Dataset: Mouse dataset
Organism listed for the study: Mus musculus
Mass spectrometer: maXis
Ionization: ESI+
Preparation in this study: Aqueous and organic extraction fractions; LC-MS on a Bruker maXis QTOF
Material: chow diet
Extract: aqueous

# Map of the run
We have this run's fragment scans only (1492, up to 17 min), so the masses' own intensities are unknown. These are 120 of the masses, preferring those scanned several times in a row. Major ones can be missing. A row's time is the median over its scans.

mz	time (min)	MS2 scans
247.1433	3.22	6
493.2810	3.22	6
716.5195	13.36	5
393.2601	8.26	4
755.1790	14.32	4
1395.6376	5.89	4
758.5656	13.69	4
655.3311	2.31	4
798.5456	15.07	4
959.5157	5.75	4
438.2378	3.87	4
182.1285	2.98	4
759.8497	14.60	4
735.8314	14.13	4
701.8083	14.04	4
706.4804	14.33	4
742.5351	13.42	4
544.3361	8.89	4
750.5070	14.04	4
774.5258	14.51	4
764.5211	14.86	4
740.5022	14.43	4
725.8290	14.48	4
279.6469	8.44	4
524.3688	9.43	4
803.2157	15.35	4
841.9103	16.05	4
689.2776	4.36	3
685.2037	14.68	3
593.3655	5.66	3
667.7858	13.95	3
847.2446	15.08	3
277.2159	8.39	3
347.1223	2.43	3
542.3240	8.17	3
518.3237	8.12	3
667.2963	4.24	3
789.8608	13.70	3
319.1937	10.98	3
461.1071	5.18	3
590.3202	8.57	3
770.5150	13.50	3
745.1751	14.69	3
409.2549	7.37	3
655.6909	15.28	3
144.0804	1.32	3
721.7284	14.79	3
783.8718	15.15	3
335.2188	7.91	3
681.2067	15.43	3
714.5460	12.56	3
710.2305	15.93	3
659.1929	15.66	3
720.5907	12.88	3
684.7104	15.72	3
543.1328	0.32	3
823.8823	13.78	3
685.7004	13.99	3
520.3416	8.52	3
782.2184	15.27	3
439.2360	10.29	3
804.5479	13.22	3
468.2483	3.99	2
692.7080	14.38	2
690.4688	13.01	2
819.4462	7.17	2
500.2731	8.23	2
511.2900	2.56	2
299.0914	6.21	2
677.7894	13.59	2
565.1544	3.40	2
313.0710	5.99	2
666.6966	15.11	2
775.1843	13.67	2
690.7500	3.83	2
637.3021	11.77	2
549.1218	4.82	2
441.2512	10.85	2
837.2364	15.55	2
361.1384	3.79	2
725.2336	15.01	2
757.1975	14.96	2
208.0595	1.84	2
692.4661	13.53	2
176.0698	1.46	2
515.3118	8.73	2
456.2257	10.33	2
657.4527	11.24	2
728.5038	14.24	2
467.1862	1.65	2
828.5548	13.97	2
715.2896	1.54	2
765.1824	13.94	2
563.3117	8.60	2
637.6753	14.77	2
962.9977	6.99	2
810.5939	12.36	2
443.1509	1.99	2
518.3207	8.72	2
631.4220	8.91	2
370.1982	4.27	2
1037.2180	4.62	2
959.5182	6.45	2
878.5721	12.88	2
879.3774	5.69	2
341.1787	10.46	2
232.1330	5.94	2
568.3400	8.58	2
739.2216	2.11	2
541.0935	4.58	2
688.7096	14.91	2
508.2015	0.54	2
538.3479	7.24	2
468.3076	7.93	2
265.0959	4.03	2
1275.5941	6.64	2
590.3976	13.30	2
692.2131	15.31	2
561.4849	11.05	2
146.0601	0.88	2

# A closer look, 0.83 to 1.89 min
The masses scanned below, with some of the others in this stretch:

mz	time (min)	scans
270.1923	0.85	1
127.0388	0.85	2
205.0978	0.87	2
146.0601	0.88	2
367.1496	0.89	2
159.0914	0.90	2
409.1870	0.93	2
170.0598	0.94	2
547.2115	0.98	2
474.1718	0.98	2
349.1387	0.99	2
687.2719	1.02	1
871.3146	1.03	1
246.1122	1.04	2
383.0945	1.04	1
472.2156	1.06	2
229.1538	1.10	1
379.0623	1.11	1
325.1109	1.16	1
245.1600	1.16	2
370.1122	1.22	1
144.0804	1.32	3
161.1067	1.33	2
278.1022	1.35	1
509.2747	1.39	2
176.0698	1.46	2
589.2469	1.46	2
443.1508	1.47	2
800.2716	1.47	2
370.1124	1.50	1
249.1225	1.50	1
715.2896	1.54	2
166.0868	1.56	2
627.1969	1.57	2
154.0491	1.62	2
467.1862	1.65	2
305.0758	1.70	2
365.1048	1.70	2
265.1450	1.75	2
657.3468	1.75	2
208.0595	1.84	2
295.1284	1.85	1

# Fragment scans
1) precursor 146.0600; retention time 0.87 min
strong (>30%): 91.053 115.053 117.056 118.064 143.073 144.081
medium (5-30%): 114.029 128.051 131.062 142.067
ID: Composition C9H8NO+; not identified further. Likely class: Indoles and derivatives. May be an in-source fragment.
Peak formulas, by exact mass:
  118.064 C8H8N+ loss of CO
  117.056 C8H7N+•
  91.053 C7H7+ loss of C2HNO

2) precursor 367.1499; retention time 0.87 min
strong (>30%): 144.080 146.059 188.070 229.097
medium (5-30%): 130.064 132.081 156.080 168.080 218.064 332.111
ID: Tentative: 1-beta-D-Glucopyranosyl-L-tryptophan (C17H22N2O7, [M+H]+), NC(Cc1cn(C2OC(CO)C(O)C(O)C2O)c2ccccc12)C(=O)O, or a close isomer. Compound class: Nucleosides, nucleotides, and analogues > Nucleoside and nucleotide analogues.
Peak formulas, by exact mass:
  332.111 C17H18NO6+ loss of H2O + NH3
  229.097 C13H13N2O2+
  218.064 C8H12NO6+
  188.070 C11H10NO2+
  168.080 C12H10N+
  156.080 C11H10N+
  146.059 C9H8NO+
  144.080 C10H10N+
  132.081 C9H10N+
  130.064 C9H8N+

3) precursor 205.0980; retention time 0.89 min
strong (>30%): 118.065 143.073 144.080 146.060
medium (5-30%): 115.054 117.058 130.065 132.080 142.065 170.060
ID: Putatively Tryptophan (C11H12N2O2, [M+H]+): NC(Cc1c[nH]c2ccccc12)C(=O)O. (Indoles and derivatives).
Peak formulas, by exact mass:
  170.060 C11H8NO+ loss of H2O + NH3
  146.060 C9H8NO+ loss of C2H5NO
  144.080 C10H10N+ loss of CH3NO2
  143.073 C10H9N+•
  142.065 C10H8N+ loss of CH5NO2
  132.080 C9H10N+ (*Cc1c[nH]c2ccccc12)
  130.065 C9H8N+ indolylmethyl (quinolinium)
  118.065 C8H8N+ (*c1c[nH]c2ccccc12)
  117.058 C8H7N+•
  115.054 C9H7+ loss of C2H6N2O2

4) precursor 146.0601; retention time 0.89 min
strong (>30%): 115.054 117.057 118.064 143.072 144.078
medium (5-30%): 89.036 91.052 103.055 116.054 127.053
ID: Composition C9H8NO+; not identified further. May be an in-source fragment.

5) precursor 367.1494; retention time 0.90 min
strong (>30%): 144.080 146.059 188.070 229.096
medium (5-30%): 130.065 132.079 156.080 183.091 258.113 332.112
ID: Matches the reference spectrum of 1-beta-D-Glucopyranosyl-L-tryptophan. Formula C17H22N2O7, ion [M+H]+, structure NC(Cc1cn(C2OC(CO)C(O)C(O)C2O)c2ccccc12)C(=O)O. A positional isomer or stereoisomer could give the same spectrum. Class: Nucleosides, nucleotides, and analogues / Nucleoside and nucleotide analogues.
Peak formulas, by exact mass:
  332.112 C17H18NO6+ loss of H2O + NH3
  258.113 C15H16NO3+
  229.096 C13H13N2O2+
  188.070 C11H10NO2+
  183.091 C12H11N2+
  156.080 C11H10N+
  146.059 C9H8NO+
  144.080 C10H10N+
  132.079 C9H10N+
  130.065 C9H8N+ indolylmethyl (quinolinium)

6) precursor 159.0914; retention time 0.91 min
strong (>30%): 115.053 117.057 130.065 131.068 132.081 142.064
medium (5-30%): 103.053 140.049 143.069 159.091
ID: Composition C10H11N2+; not identified further. Likely class: Indoles and derivatives.
Peak formulas, by exact mass:
  159.091 C10H11N2+ (precursor)
  142.064 C10H8N+ loss of NH3
  132.081 C9H10N+ loss of HCN
  130.065 C9H8N+ loss of CH3N
  117.057 C8H7N+•
  115.053 C9H7+ loss of CH4N2
  103.053 C8H7+ loss of C2H4N2

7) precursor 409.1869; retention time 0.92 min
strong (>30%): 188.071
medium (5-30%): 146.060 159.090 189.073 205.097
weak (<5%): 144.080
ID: Elutes with scan 3, and together they fit one molecule, C11H12N2O2, as [M+H]+ there and [2M+H]+ here. That would make the ion C22H25N4O4+.
Peak formulas, by exact mass:
  205.097 C11H13N2O2+
  188.071 C11H10NO2+
  159.090 C10H11N2+
  146.060 C9H8NO+
  144.080 C10H10N+

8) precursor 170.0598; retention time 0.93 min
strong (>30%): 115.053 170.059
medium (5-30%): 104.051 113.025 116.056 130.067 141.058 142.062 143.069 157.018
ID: Composition C11H8NO+; not identified further.
Peak formulas, by exact mass:
  170.059 C11H8NO+ (precursor)
  115.053 C9H7+ loss of C2HNO

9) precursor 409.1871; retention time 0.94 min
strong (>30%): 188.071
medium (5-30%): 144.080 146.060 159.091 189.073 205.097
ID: Elutes with scan 3, and the two masses fit one molecule, C11H12N2O2, as [M+H]+ there and [2M+H]+ here. So this ion is probably C22H25N4O4+.
Peak formulas, by exact mass:
  205.097 C11H13N2O2+
  188.071 C11H10NO2+
  159.091 C10H11N2+
  146.060 C9H8NO+
  144.080 C10H10N+

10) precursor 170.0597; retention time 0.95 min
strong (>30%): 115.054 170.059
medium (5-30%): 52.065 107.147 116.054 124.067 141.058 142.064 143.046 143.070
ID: C11H8NO+; most likely C11H7NO as [M+H]+. No structure assigned.
Peak formulas, by exact mass:
  170.059 C11H8NO+ (precursor)
  142.064 C10H8N+ loss of CO
  115.054 C9H7+ loss of C2HNO

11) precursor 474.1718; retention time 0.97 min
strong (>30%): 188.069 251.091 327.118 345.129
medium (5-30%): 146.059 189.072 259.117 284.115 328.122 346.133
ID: C20H24N7O7+; most likely C20H23N7O7 as [M+H]+. No structure assigned. Likely class: Carboxylic acids and derivatives.
Peak formulas, by exact mass:
  345.129 C15H17N6O4+
  188.069 C11H10NO2+
  146.059 C9H8NO+
Candidates for C20H23N7O7 [M+H]+, with the chance of each:
  Folinic acid, Nc1nc(=O)c2c([nH]1)NCC(CNc1ccc(C(=O)NC(CCC(=O)O)C(=O)O)cc1)N2C=O (49%)
  CN1C(=O)c2nc(N)nc(=O)n2CC1CNc1ccc(C(=O)NC(CCC(=O)O)C(=O)O)cc1 (22%)
  10-Formyltetrahydrofolate, Nc1nc2c(c(=O)[nH]1)NC(CN(C=O)c1ccc(C(=O)NC(CCC(=O)O)C(=O)O)cc1)CN2 (8%)
  Nc1nc(O)c2c(n1)NC(CNc1ccc(C(=O)NC(CCC(=O)O)C(=O)O)cc1)CN2C=O (7%)
  not listed (14%)

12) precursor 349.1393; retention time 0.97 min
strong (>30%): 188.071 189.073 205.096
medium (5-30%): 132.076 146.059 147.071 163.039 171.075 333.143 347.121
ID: Ion formula probably C17H21N2O6+.
Peak formulas, by exact mass:
  205.096 C11H13N2O2+
  188.071 C11H10NO2+
  171.075 C7H11N2O3+
  163.039 C9H7O3+
  146.059 C9H8NO+
Candidates, with the chance of each:
  CC(O)(CC(=O)O)CC(=O)NC(Cc1c[nH]c2ccccc12)C(=O)O as [M+H]+ (7%)
  N-(1-Deoxy-1-fructosyl)tryptophan, O=C(O)C(Cc1c[nH]c2ccccc12)NCC1(O)OC(CO)C(O)C1O as [M+H-H2O]+ (4%)
  O=C(O)C(Cc1c[nH]c2ccccc12)NCC(=O)C(O)C(O)C(O)CO as [M+H-H2O]+ (4%)
  not listed (85%)

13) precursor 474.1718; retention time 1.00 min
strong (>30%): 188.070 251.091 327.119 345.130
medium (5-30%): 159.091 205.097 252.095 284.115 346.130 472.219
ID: C20H24N7O7+; most likely C20H23N7O7 as [M+H]+. No structure assigned. Likely class: Carboxylic acids and derivatives.
Peak formulas, by exact mass:
  346.130 C19H16N5O2+
  345.130 C15H17N6O4+
  205.097 C11H13N2O2+
  188.070 C11H10NO2+
  159.091 C10H11N2+
Candidates for C20H23N7O7 [M+H]+, with the chance of each:
  Folinic acid, Nc1nc(=O)c2c([nH]1)NCC(CNc1ccc(C(=O)NC(CCC(=O)O)C(=O)O)cc1)N2C=O (48%)
  CN1C(=O)c2nc(N)nc(=O)n2CC1CNc1ccc(C(=O)NC(CCC(=O)O)C(=O)O)cc1 (22%)
  10-Formyltetrahydrofolate, Nc1nc2c(c(=O)[nH]1)NC(CN(C=O)c1ccc(C(=O)NC(CCC(=O)O)C(=O)O)cc1)CN2 (8%)
  Nc1nc(O)c2c(n1)NC(CNc1ccc(C(=O)NC(CCC(=O)O)C(=O)O)cc1)CN2C=O (7%)
  not listed (15%)

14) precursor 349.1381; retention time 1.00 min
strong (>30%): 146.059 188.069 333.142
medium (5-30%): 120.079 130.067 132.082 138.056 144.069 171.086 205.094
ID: Mass differences fit C8H13NO5 to 146.059. By mass alone: 171.086 C6H11N4O2+.

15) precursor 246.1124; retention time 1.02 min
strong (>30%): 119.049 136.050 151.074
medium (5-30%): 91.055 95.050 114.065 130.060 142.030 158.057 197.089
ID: Ion formula probably C14H16NO3+. Much of the strong signal is not assigned to this ion.

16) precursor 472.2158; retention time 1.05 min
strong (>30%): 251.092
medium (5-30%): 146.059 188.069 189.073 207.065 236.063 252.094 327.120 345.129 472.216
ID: Formula candidates: C26H34NO5S+ 0.20.

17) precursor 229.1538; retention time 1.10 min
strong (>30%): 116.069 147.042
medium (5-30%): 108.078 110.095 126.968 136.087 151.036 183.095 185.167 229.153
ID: No confident match or formula.

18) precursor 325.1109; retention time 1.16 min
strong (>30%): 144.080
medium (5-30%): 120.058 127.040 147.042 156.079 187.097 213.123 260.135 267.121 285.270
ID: By mass alone: 144.080 C10H10N+.

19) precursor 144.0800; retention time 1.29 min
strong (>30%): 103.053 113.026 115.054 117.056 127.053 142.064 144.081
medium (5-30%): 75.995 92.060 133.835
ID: Composition C10H10N+; not identified further.

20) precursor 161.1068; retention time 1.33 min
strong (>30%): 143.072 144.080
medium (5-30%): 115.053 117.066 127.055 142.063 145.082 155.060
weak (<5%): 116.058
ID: [M+H]+ of C10H12N2, probably Tryptamine, NCCc1c[nH]c2ccccc12. Likely class: Indoles and derivatives.
Peak formulas, by exact mass:
  144.080 C10H10N+ loss of NH3
  143.072 C10H9N+•
  115.053 C9H7+ loss of CH6N2
Candidates for C10H12N2 [M+H]+, with the chance of each:
  Tryptamine, NCCc1c[nH]c2ccccc12 (83%)
  not listed (17%)

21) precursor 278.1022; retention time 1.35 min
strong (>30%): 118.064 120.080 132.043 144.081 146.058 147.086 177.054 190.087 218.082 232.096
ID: C14H16NO5+; most likely C14H15NO5 as [M+H]+. No structure assigned.
Peak formulas, by exact mass:
  232.096 C13H14NO3+ loss of CH2O2
  218.082 C12H12NO3+ loss of C2H4O2
  177.054 C10H9O3+
  144.081 C10H10N+
  132.043 C8H6NO+
  120.080 C8H10N+
  118.064 C8H8N+
Candidates, with the chance of each:
  CC(=CC(=O)O)C(=O)NC(Cc1ccccc1)C(=O)O as [M+H]+ (10%)
  CC(=O)CC(=O)C(=O)NC(Cc1ccccc1)C(=O)O as [M+H]+ (in silico) (6%)
  2-[[(1R)-1-carboxy-2-phenylethyl]amino]pentanedioic acid, O=C(O)CCC(NC(Cc1ccccc1)C(=O)O)C(=O)O as [M+H-H2O]+ (5%)
  3-(3,4-dihydroxyphenyl)-2-(pent-4-ynoylamino)propanoic acid, C#CCCC(=O)NC(Cc1ccc(O)c(O)c1)C(=O)O as [M+H]+ (4%)
  not listed (75%)

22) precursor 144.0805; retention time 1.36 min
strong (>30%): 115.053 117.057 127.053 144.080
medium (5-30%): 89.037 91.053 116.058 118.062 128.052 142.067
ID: Comes out with scan 20, and the two masses fit one molecule, C10H12N2, as [M+H]+ there and [M+H-NH3]+ here. The ion is then C10H10N+.
Peak formulas, by exact mass:
  144.080 C10H10N+ (precursor)
  127.053 C10H7+ loss of NH3
  117.057 C8H7N+•
  115.053 C9H7+ loss of CH3N
  91.053 C7H7+ loss of C3H3N

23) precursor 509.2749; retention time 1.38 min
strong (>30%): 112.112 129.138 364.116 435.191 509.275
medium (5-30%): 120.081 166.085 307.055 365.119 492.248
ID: Mass differences fit NH3 to 492.248. By mass alone: 129.138 C7H17N2+, 120.081 C8H10N+, 112.112 C7H14N+. Often a marker: 120.081 (phenylalanine immonium); isomers are possible.

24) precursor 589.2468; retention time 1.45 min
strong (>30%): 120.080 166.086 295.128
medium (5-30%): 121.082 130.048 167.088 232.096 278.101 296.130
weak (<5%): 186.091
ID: Composition C28H37N4O10+; not identified further. Likely class: Carboxylic acids and derivatives.
Peak formulas, by exact mass:
  295.128 C14H19N2O5+
  278.101 C14H16NO5+
  232.096 C13H14NO3+
  186.091 C12H12NO+
  166.086 C9H12NO2+
  120.080 C8H10N+

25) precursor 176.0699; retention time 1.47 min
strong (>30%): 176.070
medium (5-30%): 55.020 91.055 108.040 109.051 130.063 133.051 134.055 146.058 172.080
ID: C10H10NO2+; most likely C10H9NO2 as [M+H]+. No structure assigned.

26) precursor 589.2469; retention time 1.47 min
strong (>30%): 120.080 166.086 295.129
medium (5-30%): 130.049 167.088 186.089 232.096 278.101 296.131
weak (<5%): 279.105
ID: Composition C28H37N4O10+; not identified further. Likely class: Carboxylic acids and derivatives.
Peak formulas, by exact mass:
  295.129 C14H19N2O5+
  278.101 C14H16NO5+
  232.096 C13H14NO3+
  166.086 C9H12NO2+
  130.049 C5H8NO3+
  120.080 C8H10N+

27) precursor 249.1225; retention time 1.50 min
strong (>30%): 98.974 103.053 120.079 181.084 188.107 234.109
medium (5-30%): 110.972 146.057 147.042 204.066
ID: Mass differences fit C5H7NO3 to 120.079. Formula candidates: C13H17N2O3+ 0.44.

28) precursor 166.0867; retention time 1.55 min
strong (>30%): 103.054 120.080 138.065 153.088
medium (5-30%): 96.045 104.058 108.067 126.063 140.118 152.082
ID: C9H12NO2+; most likely C9H11NO2 as [M+H]+. No structure assigned. Much of the strong signal is not assigned to this ion.

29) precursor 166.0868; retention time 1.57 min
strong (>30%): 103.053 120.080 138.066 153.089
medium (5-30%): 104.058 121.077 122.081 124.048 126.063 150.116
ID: C9H12NO2+; most likely C9H11NO2 as [M+H]+. No structure assigned.
Peak formulas, by exact mass:
  138.066 C8H10O2+•
  120.080 C8H10N+ loss of CH2O2
  103.053 C8H7+ loss of CH5NO2
Candidates for C9H11NO2 [M+H]+, with the chance of each:
  Phenylalanine, NC(Cc1ccccc1)C(=O)O (26%)
  not listed (74%)

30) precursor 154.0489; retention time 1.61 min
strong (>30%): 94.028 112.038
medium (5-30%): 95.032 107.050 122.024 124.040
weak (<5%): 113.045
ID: C7H8NO3+; most likely C7H7NO3 as [M+H]+. No structure assigned.
Peak formulas, by exact mass:
  122.024 C6H4NO2+ loss of CH4O
  112.038 C5H6NO2+ loss of C2H2O
  94.028 C5H4NO+ loss of C2H4O2

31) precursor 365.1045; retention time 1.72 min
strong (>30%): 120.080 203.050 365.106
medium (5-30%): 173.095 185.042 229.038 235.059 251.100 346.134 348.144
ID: Mass differences fit C6H10O5 to 203.050, C6H12O6 to 185.042.

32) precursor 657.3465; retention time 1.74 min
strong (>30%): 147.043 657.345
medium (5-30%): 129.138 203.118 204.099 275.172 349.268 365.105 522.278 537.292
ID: By mass alone: 129.138 C7H17N2+.

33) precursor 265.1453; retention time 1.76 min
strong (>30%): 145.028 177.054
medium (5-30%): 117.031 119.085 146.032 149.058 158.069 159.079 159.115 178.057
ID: C15H21O4+; most likely C15H20O4 as [M+H]+. No structure assigned.
Peak formulas, by exact mass:
  177.054 C10H9O3+ loss of C5H12O
  159.115 C12H15+
  159.079 C11H11O+
  149.058 C9H9O2+
  145.028 C9H5O2+
  119.085 C9H11+

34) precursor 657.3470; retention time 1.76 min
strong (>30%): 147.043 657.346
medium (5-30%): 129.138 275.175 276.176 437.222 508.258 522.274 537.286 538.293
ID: By mass alone: 129.138 C7H17N2+. Formula candidates: C34H49N4O9+ 0.11.

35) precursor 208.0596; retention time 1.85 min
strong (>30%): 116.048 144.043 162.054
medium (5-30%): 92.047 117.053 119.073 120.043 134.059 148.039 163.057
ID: C10H10NO4+; most likely C10H9NO4 as [M+H]+. No structure assigned. Likely class: Indoles and derivatives.
Peak formulas, by exact mass:
  162.054 C9H8NO2+ loss of CH2O2
  148.039 C8H6NO2+ loss of C2H4O2
  144.043 C9H6NO+ loss of CH2O2 + H2O
  134.059 C8H8NO+ loss of C2H2O3
  120.043 C7H6NO+ loss of C3H4O3
  116.048 C8H6N+ loss of C2H4O4
Candidates for C10H9NO4 [M+H]+, with the chance of each:
  2-(7-hydroxy-2-oxo-1,3-dihydroindol-3-yl)acetic acid, O=C(O)CC1C(=O)Nc2c(O)cccc21 (14%)
  2-(6-hydroxy-2-oxo-1,3-dihydroindol-3-yl)acetic acid, O=C(O)CC1C(=O)Nc2cc(O)ccc21 (5%)
  2-(5-hydroxy-2-oxo-1,3-dihydroindol-3-yl)acetic acid, O=C(O)CC1C(=O)Nc2ccc(O)cc21 (in silico) (3%)
  not listed (78%)

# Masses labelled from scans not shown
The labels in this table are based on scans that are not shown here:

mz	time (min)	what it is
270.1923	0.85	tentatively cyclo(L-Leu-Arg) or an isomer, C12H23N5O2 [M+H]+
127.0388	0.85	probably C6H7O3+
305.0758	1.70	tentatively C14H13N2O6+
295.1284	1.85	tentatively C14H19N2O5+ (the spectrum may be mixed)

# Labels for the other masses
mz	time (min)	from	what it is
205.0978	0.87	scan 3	putatively Tryptophan, C11H12N2O2 [M+H]+
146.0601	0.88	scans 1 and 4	C9H8NO+
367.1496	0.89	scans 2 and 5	putatively 1-beta-D-Glucopyranosyl-L-tryptophan, C17H22N2O7 [M+H]+
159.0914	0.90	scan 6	C10H11N2+
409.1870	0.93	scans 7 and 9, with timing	probably [2M+H]+ of the molecule that gives 205.0978 (putatively Tryptophan)
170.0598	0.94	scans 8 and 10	probably C11H7NO [M+H]+
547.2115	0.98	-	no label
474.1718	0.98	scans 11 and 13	probably C20H23N7O7 [M+H]+
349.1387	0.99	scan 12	tentatively C17H21N2O6+
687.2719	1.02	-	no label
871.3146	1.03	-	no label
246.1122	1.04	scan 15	tentatively C14H16NO3+ (the spectrum may be mixed)
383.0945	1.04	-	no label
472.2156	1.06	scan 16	no label
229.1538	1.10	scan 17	no label
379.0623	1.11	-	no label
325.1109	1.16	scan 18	no label
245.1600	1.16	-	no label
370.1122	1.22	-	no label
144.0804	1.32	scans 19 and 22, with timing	probably [M+H-NH3]+ of the molecule that gives 161.1067 (likely Tryptamine)
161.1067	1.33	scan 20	likely Tryptamine, C10H12N2 [M+H]+
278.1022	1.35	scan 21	probably C14H15NO5 [M+H]+
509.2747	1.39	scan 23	no label
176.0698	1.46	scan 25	probably C10H9NO2 [M+H]+
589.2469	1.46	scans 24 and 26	C28H37N4O10+
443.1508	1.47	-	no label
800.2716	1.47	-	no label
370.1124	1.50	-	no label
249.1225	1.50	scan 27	no label
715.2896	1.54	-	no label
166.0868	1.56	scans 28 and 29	probably C9H11NO2 [M+H]+ (the spectrum may be mixed)
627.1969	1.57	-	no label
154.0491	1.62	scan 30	probably C7H7NO3 [M+H]+
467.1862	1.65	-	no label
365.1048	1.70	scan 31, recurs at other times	no label (perhaps background, or a peak's tail)
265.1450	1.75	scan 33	probably C15H20O4 [M+H]+
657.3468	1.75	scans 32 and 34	no label
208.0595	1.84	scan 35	probably C10H9NO4 [M+H]+

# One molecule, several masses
- At 0.87 min, 2 masses probably come from one molecule, putatively Tryptophan (C11H12N2O2): 205.0978 [M+H]+ and 409.1870 [2M+H]+.
- At 1.33 min, 2 masses probably come from one molecule, likely Tryptamine (C10H12N2): 161.1067 [M+H]+ and 144.0804 [M+H-NH3]+.